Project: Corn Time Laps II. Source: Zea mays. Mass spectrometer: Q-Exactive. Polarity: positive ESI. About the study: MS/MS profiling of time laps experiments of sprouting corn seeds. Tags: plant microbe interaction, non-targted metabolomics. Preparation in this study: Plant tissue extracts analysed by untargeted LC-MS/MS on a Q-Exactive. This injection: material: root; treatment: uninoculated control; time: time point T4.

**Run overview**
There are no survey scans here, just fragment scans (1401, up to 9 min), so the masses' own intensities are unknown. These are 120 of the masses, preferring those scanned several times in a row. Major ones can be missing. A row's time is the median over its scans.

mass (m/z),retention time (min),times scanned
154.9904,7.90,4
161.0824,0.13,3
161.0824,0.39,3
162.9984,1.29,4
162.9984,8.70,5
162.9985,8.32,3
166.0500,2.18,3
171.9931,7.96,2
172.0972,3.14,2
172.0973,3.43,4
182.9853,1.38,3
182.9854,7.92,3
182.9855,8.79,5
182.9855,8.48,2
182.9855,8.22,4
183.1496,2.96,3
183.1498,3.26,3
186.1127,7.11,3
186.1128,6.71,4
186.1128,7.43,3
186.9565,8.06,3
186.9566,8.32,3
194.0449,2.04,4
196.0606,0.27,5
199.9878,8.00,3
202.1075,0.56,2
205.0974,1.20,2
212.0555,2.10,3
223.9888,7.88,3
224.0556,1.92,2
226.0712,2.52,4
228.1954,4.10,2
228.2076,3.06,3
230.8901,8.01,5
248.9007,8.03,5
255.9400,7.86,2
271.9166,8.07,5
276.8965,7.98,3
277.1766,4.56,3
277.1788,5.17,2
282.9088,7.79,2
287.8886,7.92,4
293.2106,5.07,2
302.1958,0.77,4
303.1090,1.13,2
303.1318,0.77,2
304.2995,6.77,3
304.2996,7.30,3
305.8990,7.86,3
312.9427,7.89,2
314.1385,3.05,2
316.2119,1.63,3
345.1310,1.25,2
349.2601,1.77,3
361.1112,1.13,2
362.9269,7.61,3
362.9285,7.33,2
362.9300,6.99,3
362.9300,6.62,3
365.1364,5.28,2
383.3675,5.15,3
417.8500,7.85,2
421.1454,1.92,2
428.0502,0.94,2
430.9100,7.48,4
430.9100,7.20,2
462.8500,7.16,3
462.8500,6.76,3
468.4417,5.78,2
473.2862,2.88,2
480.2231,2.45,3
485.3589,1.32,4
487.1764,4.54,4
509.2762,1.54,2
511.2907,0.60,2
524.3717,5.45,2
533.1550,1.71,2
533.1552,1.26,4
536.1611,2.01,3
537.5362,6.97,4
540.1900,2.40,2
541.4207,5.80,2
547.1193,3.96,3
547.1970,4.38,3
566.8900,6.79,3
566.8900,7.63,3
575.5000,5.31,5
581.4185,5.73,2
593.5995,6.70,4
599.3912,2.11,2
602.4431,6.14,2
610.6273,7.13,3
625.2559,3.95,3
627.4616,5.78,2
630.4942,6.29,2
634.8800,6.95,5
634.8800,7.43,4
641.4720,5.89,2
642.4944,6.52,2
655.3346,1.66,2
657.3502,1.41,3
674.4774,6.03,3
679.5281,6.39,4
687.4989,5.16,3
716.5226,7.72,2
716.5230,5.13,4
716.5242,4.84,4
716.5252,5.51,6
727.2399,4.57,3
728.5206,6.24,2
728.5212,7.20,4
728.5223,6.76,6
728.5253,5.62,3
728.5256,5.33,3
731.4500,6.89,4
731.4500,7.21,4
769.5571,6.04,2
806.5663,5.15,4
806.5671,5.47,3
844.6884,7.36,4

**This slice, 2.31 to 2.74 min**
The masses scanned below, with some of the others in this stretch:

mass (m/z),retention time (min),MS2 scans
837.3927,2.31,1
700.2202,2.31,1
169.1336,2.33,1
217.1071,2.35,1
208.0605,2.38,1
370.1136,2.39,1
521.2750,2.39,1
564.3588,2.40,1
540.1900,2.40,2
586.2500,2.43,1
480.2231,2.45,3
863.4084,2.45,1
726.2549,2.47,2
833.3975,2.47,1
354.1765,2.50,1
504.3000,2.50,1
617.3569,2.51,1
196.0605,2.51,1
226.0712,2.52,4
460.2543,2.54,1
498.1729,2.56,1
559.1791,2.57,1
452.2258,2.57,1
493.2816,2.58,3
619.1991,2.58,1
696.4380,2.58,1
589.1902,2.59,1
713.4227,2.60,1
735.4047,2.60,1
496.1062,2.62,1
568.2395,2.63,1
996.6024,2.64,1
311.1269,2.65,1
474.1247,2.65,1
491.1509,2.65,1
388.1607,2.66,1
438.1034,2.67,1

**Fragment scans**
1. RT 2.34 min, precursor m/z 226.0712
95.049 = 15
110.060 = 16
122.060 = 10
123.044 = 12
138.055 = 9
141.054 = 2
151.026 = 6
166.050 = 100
Composition C10H12NO5+; not identified further. (p = 1.00).
Peak formulas, by exact mass:
95.049 C6H7O+ loss of C4H5NO4
110.060 C6H8NO+ loss of C4H4O4
122.060 C7H8NO+ loss of C3H4O4
123.044 C7H7O2+ loss of C3H5NO3
138.055 C7H8NO2+ loss of C3H4O3
166.050 C8H8NO3+ loss of C2H4O2

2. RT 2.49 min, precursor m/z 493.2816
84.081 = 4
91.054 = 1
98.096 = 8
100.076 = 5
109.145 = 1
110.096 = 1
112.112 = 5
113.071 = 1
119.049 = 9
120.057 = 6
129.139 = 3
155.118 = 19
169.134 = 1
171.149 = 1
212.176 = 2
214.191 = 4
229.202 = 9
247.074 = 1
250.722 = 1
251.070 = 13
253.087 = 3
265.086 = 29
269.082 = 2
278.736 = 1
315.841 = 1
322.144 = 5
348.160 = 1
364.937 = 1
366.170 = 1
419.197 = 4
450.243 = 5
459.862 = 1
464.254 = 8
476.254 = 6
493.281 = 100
[M+H]+ of C28H36N4O4; a weak lead is O=C1C2c3cc(ccc3OC2c2ccc(O)cc2)C2CC(O)=NCCCN1CCCCNCCCN2 or something close to it. (p = 0.52). Class: 2-arylbenzofuran flavonoids.
Chance of each structure for C28H36N4O4 [M+H]+:
O=C1C2c3cc(ccc3OC2c2ccc(O)cc2)C2CC(O)=NCCCN1CCCCNCCCN2 (0.35)
O=C1CC2NCCCNCCCCN(CCCN1)C(=O)C=Cc1ccc(O)c(c1)Oc1ccc2cc1 (0.12)
O=C1CC2NCCCNCCCCN(CCCN1)C(=O)C1c3c(cccc32)OC1c1ccc(O)cc1 (0.11)
O=C1CC2NCCCCNCCCN(CCCN1)C(=O)C1c3cc2ccc3OC1c1ccc(O)cc1 (0.06)
other (0.36)
Peak formulas, by exact mass:
84.081 C5H10N+
98.096 C6H12N+
100.076 C5H10NO+
112.112 C7H14N+
119.049 C8H7O+
120.057 C8H8O+•
129.139 C7H17N2+
155.118 C8H15N2O+
169.134 C9H17N2O+
212.176 C11H22N3O+
214.191 C11H24N3O+
229.202 C11H25N4O+
251.070 C16H11O3+
253.087 C16H13O3+
265.086 C17H13O3+
322.144 C20H20NO3+ loss of C8H17N3O
419.197 C25H27N2O4+ loss of C3H10N2
464.254 C27H34N3O4+ loss of CH3N
476.254 C28H34N3O4+ loss of NH3
493.281 C28H37N4O4+ precursor

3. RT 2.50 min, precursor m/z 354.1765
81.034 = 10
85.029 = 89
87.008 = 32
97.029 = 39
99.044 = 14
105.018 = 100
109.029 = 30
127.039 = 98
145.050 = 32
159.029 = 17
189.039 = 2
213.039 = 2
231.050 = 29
Likely formula C14H24O9 ([M+NH4]+, ion C14H28NO9+). (p = 1.00). Class: Fatty Acyls.
Chance of each structure for C14H24O9 [M+NH4]+:
CC(C)CCOC1OC(COC(=O)CC(=O)O)C(O)C(O)C1O (in silico) (0.07)
CCCCCOC1OC(COC(=O)CC(=O)O)C(O)C(O)C1O (in silico) (0.05)
other (0.88)
Peak formulas, by exact mass:
81.034 C5H5O+
85.029 C4H5O2+
87.008 C3H3O3+
97.029 C5H5O2+
99.044 C5H7O2+
105.018 C3H5O4+
109.029 C6H5O2+
127.039 C6H7O3+
145.050 C6H9O4+
159.029 C6H7O5+

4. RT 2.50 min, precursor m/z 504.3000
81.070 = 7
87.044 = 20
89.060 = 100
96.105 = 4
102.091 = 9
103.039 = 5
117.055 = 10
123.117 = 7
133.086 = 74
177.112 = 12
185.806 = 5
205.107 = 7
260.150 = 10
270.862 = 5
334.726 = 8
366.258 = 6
Likely formula C21H42O12 ([M+NH4]+, ion C21H46NO12+). (p = 0.94). Class: Carboxylic acids and derivatives.
Chance of each structure for C21H42O12 [M+NH4]+:
O=C(O)CCOCCOCCOCCOCCOCCOCCOCCOCCOCCO (0.14)
COC(=O)COCCOCCOCCOCCOCCOCCOCCOCCOCCO (0.07)
other (0.79)
Peak formulas, by exact mass:
81.070 C6H9+
87.044 C4H7O2+
89.060 C4H9O2+
103.039 C4H7O3+
117.055 C5H9O3+
123.117 C9H15+
133.086 C6H13O3+
177.112 C8H17O4+
205.107 C9H17O5+
260.150 C12H22NO5+

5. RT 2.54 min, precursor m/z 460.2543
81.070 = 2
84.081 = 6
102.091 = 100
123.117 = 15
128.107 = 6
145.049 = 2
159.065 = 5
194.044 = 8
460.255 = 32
Ranked ion formulas (unconfirmed): C22H38NO9+, score 0.77. Assuming C22H38NO9+: assigned product ions: 194.044 C9H8NO4+, 159.065 C7H11O4+, 123.117 C9H15+. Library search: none.

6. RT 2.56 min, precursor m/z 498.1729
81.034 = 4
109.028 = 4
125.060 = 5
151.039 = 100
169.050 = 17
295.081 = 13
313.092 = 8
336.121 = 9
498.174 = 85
Likely formula C24H29NO9 ([M+Na]+, ion C24H29NNaO9+). A better scan would help confirm this. (p = 0.89).
Chance of each structure for C24H29NO9 [M+Na]+:
N-feruloyl tyramine-4-O-glucoside, COc1cc(C=CC(=O)NCCc2ccc(OC3OC(CO)C(O)C(O)C3O)cc2)ccc1O (0.39)
COc1cc(C=CC(=O)NCCc2ccc(O)cc2)ccc1OC1OC(CO)C(O)C(O)C1O (0.05)
other (0.56)
Peak formulas, by exact mass:
81.034 C5H5O+
109.028 C6H5O2+
125.060 C7H9O2+
151.039 C8H7O3+
169.050 C8H9O4+
295.081 C14H15O7+
313.092 C14H17O8+ loss of C10H12NNaO
336.121 C18H19NNaO4+ loss of C6H10O5
498.174 C24H29NNaO9+ precursor

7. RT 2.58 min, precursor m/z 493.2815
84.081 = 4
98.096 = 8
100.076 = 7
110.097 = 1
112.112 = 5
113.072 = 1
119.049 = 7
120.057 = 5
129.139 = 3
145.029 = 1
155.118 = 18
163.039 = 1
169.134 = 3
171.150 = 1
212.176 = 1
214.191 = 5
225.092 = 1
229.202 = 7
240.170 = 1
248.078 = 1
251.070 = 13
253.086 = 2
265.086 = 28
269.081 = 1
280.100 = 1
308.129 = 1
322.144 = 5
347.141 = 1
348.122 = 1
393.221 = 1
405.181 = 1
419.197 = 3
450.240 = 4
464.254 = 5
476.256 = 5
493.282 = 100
[M+H]+ of C28H36N4O4; a weak lead is O=C1C2c3cc(ccc3OC2c2ccc(O)cc2)C2CC(O)=NCCCN1CCCCNCCCN2 or something close to it. (p = 0.52). Class: 2-arylbenzofuran flavonoids.
Chance of each structure for C28H36N4O4 [M+H]+:
O=C1C2c3cc(ccc3OC2c2ccc(O)cc2)C2CC(O)=NCCCN1CCCCNCCCN2 (0.35)
O=C1CC2NCCCNCCCCN(CCCN1)C(=O)C=Cc1ccc(O)c(c1)Oc1ccc2cc1 (0.12)
O=C1CC2NCCCNCCCCN(CCCN1)C(=O)C1c3c(cccc32)OC1c1ccc(O)cc1 (0.11)
O=C1CC2NCCCCNCCCN(CCCN1)C(=O)C1c3cc2ccc3OC1c1ccc(O)cc1 (0.06)
other (0.36)
Peak formulas, by exact mass:
84.081 C5H10N+
98.096 C6H12N+
100.076 C5H10NO+
112.112 C7H14N+
119.049 C8H7O+
120.057 C8H8O+•
129.139 C7H17N2+
155.118 C8H15N2O+
169.134 C9H17N2O+
214.191 C11H24N3O+
229.202 C11H25N4O+
251.070 C16H11O3+
253.086 C16H13O3+
265.086 C17H13O3+
269.081 C16H13O4+
322.144 C20H20NO3+ loss of C8H17N3O
419.197 C25H27N2O4+ loss of C3H10N2
450.240 C26H32N3O4+ loss of C2H5N
464.254 C27H34N3O4+ loss of CH3N
476.256 C28H34N3O4+ loss of NH3
493.282 C28H37N4O4+ precursor

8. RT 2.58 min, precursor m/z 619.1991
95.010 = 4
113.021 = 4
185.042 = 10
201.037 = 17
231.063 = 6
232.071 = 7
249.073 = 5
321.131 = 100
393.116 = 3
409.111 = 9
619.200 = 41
Likely formula C28H36O14 ([M+Na]+, ion C28H36NaO14+). (p = 0.95).
Chance of each structure for C28H36O14 [M+Na]+:
COc1cc(C=CCO)cc(OC)c1OC(CO)C(=O)c1cc(OC)c(OC2OC(CO)C(O)C(O)C2O)c(OC)c1 (in silico) (0.12)
other (0.88)
Peak formulas, by exact mass:
113.021 C3H6NaO3+
185.042 C6H10NaO5+
201.037 C6H10NaO6+
231.063 C11H12NaO4+
249.073 C11H14NaO5+
321.131 C15H22NaO6+
619.200 C28H36NaO14+ precursor

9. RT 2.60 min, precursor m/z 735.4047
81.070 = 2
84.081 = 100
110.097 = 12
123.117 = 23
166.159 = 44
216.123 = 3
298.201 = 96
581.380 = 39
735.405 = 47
Low-mass fragments fit 166.159 C11H20N+, 123.117 C9H15+, 110.097 C7H12N+, 84.081 C5H10N+. Commonly read as 84.081 (lysine or pipecolate immonium), though other structures fit. No confident formula. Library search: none.

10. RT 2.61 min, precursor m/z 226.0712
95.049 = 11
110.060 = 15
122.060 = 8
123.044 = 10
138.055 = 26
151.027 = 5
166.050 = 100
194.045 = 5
Tentatively HDMBOA, COc1ccc2c(c1)OC(O)C(=O)N2OC (C10H11NO5, [M+H]+). (p = 0.66).
Chance of each structure for C10H11NO5 [M+H]+:
HDMBOA, COc1ccc2c(c1)OC(O)C(=O)N2OC (0.66)
COC(=O)C(=O)Nc1cc(OC)ccc1O (in silico) (0.03)
other (0.31)
Peak formulas, by exact mass:
95.049 C6H7O+ loss of C4H5NO4
110.060 C6H8NO+ loss of C4H4O4
122.060 C7H8NO+ loss of C3H4O4
123.044 C7H7O2+ loss of C3H5NO3
138.055 C7H8NO2+ loss of C3H4O3
166.050 C8H8NO3+ loss of C2H4O2
194.045 C9H8NO4+ loss of CH4O

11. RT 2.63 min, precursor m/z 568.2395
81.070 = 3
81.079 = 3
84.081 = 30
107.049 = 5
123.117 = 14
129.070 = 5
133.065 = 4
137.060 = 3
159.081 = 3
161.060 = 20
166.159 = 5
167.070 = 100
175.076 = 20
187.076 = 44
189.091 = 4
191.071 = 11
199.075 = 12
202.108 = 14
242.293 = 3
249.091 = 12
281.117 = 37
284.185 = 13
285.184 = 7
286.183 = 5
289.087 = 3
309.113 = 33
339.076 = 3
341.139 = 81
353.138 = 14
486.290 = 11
Composition C27H38NO12+; not identified further. (p = 1.00). Class: 2-arylbenzofuran flavonoids.
Peak formulas, by exact mass:
107.049 C7H7O+
123.117 C9H15+
129.070 C10H9+
133.065 C9H9O+
161.060 C10H9O2+
166.159 C11H20N+
167.070 C9H11O3+
175.076 C11H11O2+
187.076 C12H11O2+
191.071 C11H11O3+
199.075 C13H11O2+
202.108 C9H16NO4+
249.091 C17H13O2+
281.117 C18H17O3+
284.185 C15H26NO4+
285.184 C19H25O2+
309.113 C19H17O4+
341.139 C20H21O5+

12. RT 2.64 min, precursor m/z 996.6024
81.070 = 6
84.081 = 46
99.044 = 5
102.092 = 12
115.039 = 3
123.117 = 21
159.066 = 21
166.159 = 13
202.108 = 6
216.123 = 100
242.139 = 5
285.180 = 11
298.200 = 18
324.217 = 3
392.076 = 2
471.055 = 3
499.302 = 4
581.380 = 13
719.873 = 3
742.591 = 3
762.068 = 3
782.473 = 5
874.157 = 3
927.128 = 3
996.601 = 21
Low-mass fragments fit 166.159 C11H20N+, 123.117 C9H15+, 102.092 C5H12NO+, 99.044 C5H7O2+, 84.081 C5H10N+, 81.070 C6H9+. Commonly read as 84.081 (lysine or pipecolate immonium), though other structures fit. No confident formula. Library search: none.

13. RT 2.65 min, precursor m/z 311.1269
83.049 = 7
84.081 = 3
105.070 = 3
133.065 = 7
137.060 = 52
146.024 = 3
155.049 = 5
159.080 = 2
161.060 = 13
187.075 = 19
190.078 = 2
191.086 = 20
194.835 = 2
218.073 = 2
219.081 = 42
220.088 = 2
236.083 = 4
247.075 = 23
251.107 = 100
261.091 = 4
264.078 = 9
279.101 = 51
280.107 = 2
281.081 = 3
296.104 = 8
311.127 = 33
Composition C19H19O4+; not identified further. (p = 0.99).
Chance of each structure for C19H20O5 [M+H-H2O]+:
COc1cc(C2COc3c(OC)cc(C=CCO)cc32)ccc1O (0.08)
COc1cc(C2Oc3ccc(C=CCO)cc3C2OC)ccc1O (0.03)
other (0.89)
Peak formulas, by exact mass:
83.049 C5H7O+
133.065 C9H9O+ loss of C10H10O3
137.060 C8H9O2+ loss of C11H10O2
155.049 C11H7O+ loss of C8H12O3
161.060 C10H9O2+ loss of C9H10O2
187.075 C12H11O2+ loss of C7H8O2
191.086 C15H11+ loss of C4H8O4
219.081 C16H11O+ loss of C3H8O3
247.075 C17H11O2+
251.107 C17H15O2+ loss of C2H4O2
261.091 C18H13O2+
279.101 C18H15O3+ loss of CH4O
311.127 C19H19O4+ precursor

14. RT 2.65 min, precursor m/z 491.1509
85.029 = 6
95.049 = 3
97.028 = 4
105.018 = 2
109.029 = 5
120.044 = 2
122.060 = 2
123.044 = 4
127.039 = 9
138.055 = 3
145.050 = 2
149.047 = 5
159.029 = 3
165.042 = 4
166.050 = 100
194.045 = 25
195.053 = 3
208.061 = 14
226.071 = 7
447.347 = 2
Likely formula C19H23NO13 ([M+NH4]+, ion C19H27N2O13+). (p = 0.92). Class: Organooxygen compounds.
Chance of each structure for C19H23NO13 [M+NH4]+:
COc1ccc2c(c1)OC(OC1OC(COC(=O)CC(=O)O)C(O)C(O)C1O)C(=O)N2OC (in silico) (0.15)
other (0.85)
Peak formulas, by exact mass:
85.029 C4H5O2+
109.029 C6H5O2+
127.039 C6H7O3+
166.050 C8H8NO3+
194.045 C9H8NO4+
208.061 C10H10NO4+
226.071 C10H12NO5+

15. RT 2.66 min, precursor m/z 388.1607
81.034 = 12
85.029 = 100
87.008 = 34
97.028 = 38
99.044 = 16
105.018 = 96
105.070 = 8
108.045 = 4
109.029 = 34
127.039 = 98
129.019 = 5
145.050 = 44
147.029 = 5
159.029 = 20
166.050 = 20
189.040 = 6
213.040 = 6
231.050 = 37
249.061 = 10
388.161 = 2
Likely formula C17H22O9 ([M+NH4]+, ion C17H26NO9+). (p = 0.99). Class: Organooxygen compounds.
Chance of each structure for C17H22O9 [M+NH4]+:
O=C(O)CC(=O)OCC1OC(OCCc2ccccc2)C(O)C(O)C1O (in silico) (0.15)
other (0.85)
Peak formulas, by exact mass:
81.034 C5H5O+
85.029 C4H5O2+
87.008 C3H3O3+
97.028 C5H5O2+
99.044 C5H7O2+
105.018 C3H5O4+
105.070 C8H9+
109.029 C6H5O2+
127.039 C6H7O3+
129.019 C5H5O4+
145.050 C6H9O4+
147.029 C5H7O5+
159.029 C6H7O5+
166.050 C8H8NO3+
189.040 C7H9O6+ loss of C10H17NO3
213.040 C9H9O6+ loss of C8H17NO3
231.050 C9H11O7+ loss of C8H15NO2
249.061 C9H13O8+ loss of C8H13NO
388.161 C17H26NO9+ precursor

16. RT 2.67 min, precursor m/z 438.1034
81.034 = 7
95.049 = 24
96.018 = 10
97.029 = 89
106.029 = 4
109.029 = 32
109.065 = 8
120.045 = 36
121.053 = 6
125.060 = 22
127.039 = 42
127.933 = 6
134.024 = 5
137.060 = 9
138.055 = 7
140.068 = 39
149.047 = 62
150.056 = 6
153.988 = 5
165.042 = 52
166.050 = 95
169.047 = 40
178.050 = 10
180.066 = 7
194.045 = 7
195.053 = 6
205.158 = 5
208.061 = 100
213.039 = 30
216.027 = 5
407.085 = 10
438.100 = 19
Low-mass fragments fit 138.055 C7H8NO2+, 127.039 C6H7O3+, 109.065 C7H9O+, 109.029 C6H5O2+, 95.049 C6H7O+, 81.034 C5H5O+. No confident formula. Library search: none.

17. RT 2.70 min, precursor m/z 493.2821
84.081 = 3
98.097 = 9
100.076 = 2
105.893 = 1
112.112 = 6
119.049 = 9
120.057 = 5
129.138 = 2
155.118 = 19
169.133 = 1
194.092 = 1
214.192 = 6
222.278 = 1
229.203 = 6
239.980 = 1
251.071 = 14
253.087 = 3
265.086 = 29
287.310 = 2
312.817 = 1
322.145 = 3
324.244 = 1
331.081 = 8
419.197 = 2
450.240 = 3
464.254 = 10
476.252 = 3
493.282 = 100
[M+H]+ of C28H36N4O4; a weak lead is O=C1C2c3cc(ccc3OC2c2ccc(O)cc2)C2CC(O)=NCCCN1CCCCNCCCN2 or something close to it. (p = 0.52). Class: 2-arylbenzofuran flavonoids.
Chance of each structure for C28H36N4O4 [M+H]+:
O=C1C2c3cc(ccc3OC2c2ccc(O)cc2)C2CC(O)=NCCCN1CCCCNCCCN2 (0.35)
O=C1CC2NCCCNCCCCN(CCCN1)C(=O)C=Cc1ccc(O)c(c1)Oc1ccc2cc1 (0.12)
O=C1CC2NCCCNCCCCN(CCCN1)C(=O)C1c3c(cccc32)OC1c1ccc(O)cc1 (0.11)
O=C1CC2NCCCCNCCCN(CCCN1)C(=O)C1c3cc2ccc3OC1c1ccc(O)cc1 (0.06)
other (0.36)
Peak formulas, by exact mass:
84.081 C5H10N+
98.097 C6H12N+
100.076 C5H10NO+
112.112 C7H14N+
119.049 C8H7O+
120.057 C8H8O+•
129.138 C7H17N2+
155.118 C8H15N2O+
169.133 C9H17N2O+
194.092 C9H12N3O2+
214.192 C11H24N3O+
229.203 C11H25N4O+
251.071 C16H11O3+
253.087 C16H13O3+
265.086 C17H13O3+
322.145 C20H20NO3+ loss of C8H17N3O
324.244 C21H30N3+ loss of C7H7NO4
419.197 C25H27N2O4+ loss of C3H10N2
450.240 C26H32N3O4+ loss of C2H5N
464.254 C27H34N3O4+ loss of CH3N
493.282 C28H37N4O4+ precursor

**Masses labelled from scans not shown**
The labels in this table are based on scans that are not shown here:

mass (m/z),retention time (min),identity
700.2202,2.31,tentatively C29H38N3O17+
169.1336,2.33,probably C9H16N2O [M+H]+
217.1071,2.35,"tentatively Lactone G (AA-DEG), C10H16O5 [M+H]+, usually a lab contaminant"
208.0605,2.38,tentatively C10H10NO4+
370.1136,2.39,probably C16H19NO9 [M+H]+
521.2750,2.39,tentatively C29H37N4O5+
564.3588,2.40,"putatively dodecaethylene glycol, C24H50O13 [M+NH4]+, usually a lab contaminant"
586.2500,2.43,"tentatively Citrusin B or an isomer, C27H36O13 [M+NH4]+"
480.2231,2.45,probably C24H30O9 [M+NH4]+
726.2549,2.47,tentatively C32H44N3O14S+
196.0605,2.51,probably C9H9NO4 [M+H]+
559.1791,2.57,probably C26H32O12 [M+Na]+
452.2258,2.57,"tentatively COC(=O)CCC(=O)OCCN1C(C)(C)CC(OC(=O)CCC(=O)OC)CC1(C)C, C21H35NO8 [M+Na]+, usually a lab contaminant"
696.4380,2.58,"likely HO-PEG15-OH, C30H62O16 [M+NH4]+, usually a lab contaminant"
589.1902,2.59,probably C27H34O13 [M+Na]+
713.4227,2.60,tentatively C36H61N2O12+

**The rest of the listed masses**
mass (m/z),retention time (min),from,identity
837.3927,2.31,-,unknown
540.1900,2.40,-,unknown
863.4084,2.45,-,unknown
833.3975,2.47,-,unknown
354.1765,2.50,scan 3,probably C14H24O9 [M+NH4]+
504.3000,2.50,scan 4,probably C21H42O12 [M+NH4]+
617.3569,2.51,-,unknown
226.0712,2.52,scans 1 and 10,"tentatively HDMBOA, C10H11NO5 [M+H]+"
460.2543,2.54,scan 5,unknown
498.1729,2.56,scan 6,probably C24H29NO9 [M+Na]+
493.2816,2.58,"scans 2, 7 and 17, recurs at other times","tentatively O=C1C2c3cc(ccc3OC2c2ccc(O)cc2)C2CC(O)=NCCCN1CCCCNCCCN2 or an isomer, C28H36N4O4 [M+H]+ (perhaps background, or a peak's tail)"
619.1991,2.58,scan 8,probably C28H36O14 [M+Na]+
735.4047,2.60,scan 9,unknown
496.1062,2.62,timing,probably [M+Na]+ of the molecule that gives 491.1509 (C19H23NO13)
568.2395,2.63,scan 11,C27H38NO12+
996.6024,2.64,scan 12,unknown
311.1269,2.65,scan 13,C19H19O4+
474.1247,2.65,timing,probably [M+H]+ of the molecule that gives 491.1509 (C19H23NO13)
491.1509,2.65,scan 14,probably C19H23NO13 [M+NH4]+
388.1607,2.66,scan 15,probably C17H22O9 [M+NH4]+
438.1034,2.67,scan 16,unknown

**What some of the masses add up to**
- At 2.65 min, 3 masses probably come from one molecule, C19H23NO13: 491.1509 [M+NH4]+, 474.1247 [M+H]+ and 496.1062 [M+Na]+.